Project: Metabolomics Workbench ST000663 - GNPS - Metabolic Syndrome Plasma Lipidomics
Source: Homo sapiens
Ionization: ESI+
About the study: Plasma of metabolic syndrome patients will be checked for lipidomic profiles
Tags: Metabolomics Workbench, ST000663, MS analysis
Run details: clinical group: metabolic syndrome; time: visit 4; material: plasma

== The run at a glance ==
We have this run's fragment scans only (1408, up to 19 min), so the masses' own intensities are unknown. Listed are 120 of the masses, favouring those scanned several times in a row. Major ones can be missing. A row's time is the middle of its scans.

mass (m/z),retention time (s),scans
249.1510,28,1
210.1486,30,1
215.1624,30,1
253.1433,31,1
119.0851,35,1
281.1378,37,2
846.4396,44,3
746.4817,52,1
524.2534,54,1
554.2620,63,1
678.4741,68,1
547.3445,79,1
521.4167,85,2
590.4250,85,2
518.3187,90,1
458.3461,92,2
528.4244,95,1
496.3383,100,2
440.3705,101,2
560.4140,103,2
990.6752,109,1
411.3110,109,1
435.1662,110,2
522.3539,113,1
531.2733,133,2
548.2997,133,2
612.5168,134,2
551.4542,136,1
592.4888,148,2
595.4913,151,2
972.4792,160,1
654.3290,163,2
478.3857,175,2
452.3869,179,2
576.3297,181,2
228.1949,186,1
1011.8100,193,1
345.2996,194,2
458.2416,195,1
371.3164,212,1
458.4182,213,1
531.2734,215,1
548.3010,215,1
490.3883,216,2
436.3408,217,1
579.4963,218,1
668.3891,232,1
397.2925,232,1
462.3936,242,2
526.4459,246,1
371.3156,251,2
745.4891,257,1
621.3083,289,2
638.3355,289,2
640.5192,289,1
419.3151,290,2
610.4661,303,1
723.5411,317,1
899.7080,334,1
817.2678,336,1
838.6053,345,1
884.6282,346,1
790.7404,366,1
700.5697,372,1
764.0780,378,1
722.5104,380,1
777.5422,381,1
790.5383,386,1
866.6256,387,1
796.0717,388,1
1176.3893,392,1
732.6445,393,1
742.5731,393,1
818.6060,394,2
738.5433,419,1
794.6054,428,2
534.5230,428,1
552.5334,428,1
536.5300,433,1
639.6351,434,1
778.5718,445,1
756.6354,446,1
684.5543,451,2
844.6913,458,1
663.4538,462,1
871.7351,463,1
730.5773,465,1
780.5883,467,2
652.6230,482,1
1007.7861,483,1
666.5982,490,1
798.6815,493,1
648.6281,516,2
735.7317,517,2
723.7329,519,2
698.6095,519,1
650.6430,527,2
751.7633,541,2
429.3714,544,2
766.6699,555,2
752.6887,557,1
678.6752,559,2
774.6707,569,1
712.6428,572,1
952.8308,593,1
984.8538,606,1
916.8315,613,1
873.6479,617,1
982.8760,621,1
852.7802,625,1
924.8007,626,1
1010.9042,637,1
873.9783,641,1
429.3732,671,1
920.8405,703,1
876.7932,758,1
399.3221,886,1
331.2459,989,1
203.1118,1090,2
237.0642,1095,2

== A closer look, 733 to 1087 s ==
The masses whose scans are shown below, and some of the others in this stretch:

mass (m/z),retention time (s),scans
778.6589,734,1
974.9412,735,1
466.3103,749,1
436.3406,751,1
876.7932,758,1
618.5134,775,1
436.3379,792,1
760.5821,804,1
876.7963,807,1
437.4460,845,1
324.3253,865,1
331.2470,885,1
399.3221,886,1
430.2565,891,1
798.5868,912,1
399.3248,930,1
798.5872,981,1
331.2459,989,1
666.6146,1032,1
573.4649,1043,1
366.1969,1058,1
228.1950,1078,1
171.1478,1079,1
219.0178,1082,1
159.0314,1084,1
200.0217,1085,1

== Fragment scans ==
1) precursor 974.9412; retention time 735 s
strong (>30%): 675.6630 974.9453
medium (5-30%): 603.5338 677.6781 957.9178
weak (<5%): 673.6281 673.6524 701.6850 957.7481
Best ion formula, uncertain: C63H124NO5+.
Peak formulas, by exact mass: 673.6524 C45H85O3+; 675.6630 C45H87O3+; 677.6781 C45H89O3+; 957.9178 C63H121O5+ loss of NH3; 974.9453 precursor

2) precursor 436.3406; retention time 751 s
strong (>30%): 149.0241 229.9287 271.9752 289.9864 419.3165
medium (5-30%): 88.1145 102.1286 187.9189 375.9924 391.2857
Precursor loses NH3 to 419.3165, C2H7N to 391.2857. Low-mass fragments fit 102.1286 C6H16N+.

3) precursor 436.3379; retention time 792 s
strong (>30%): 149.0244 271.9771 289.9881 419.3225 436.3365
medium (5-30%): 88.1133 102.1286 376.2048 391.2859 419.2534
Low-mass fragments fit 102.1286 C6H16N+, 88.1133 C5H14N+.

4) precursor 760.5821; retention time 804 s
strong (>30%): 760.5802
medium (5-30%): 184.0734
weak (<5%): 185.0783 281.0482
Likely formula C42H82NO8P ([M+H]+, ion C42H83NO8P+). Likely class: Glycerophospholipids.
Peak formulas, by exact mass: 184.0734 C5H15NO4P+; 760.5802 precursor

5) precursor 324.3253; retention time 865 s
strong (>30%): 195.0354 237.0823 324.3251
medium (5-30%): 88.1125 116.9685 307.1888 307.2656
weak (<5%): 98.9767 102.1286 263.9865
Low-mass fragments fit 102.1286 C6H16N+, 88.1125 C5H14N+.

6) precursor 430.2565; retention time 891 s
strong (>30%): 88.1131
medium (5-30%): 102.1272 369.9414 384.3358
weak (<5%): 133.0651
Low-mass fragments fit 102.1272 C6H16N+, 88.1131 C5H14N+. Formula candidates: C25H36NO5+ 0.24.

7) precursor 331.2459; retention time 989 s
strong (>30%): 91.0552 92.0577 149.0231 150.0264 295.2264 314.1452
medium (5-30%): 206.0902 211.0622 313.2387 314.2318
Precursor loses 2 H2O to 295.2264. Low-mass fragments fit 91.0552 C7H7+. Commonly read as 91.0552 (benzyl or tropylium), though other structures fit.

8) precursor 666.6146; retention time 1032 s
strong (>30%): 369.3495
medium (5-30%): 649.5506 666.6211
Likely the lipid CE 18:2 (C45H76O2, [M+NH4]+). A better scan would help confirm this.
Peak formulas, by exact mass: 369.3495 C27H45+; 666.6211 precursor

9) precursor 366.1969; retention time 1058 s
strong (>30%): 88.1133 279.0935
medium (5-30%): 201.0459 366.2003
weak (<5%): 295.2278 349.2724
Low-mass fragments fit 88.1133 C5H14N+. Formula candidates: C24H29ClN+ 0.26.

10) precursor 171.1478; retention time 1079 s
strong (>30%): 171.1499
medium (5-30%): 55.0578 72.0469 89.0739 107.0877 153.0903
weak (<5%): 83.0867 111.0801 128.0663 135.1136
Ion formula C9H19N2O+; adduct and structure open. A better scan would help confirm this.

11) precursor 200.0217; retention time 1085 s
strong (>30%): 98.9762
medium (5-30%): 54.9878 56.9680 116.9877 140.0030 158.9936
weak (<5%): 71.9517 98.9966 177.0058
Reads as calcium adduct ion (CaC6H10NO4+).

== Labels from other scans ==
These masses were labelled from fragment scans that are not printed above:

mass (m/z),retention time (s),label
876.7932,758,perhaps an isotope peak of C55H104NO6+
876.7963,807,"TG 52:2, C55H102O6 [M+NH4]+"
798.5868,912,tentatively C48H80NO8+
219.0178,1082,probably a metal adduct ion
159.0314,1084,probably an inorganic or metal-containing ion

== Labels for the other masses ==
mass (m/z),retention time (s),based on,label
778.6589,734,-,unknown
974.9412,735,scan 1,tentatively C63H124NO5+
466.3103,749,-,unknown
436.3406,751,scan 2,unknown
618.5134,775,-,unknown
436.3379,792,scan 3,unknown
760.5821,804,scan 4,probably C42H82NO8P [M+H]+
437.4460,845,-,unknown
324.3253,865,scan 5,unknown
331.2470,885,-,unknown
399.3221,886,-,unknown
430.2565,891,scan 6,unknown
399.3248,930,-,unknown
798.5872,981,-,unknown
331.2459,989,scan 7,unknown
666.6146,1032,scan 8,"likely CE 18:2, C45H76O2 [M+NH4]+"
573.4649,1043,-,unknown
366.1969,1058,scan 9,unknown
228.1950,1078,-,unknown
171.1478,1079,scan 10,probably C9H19N2O+
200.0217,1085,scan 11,probably a calcium adduct ion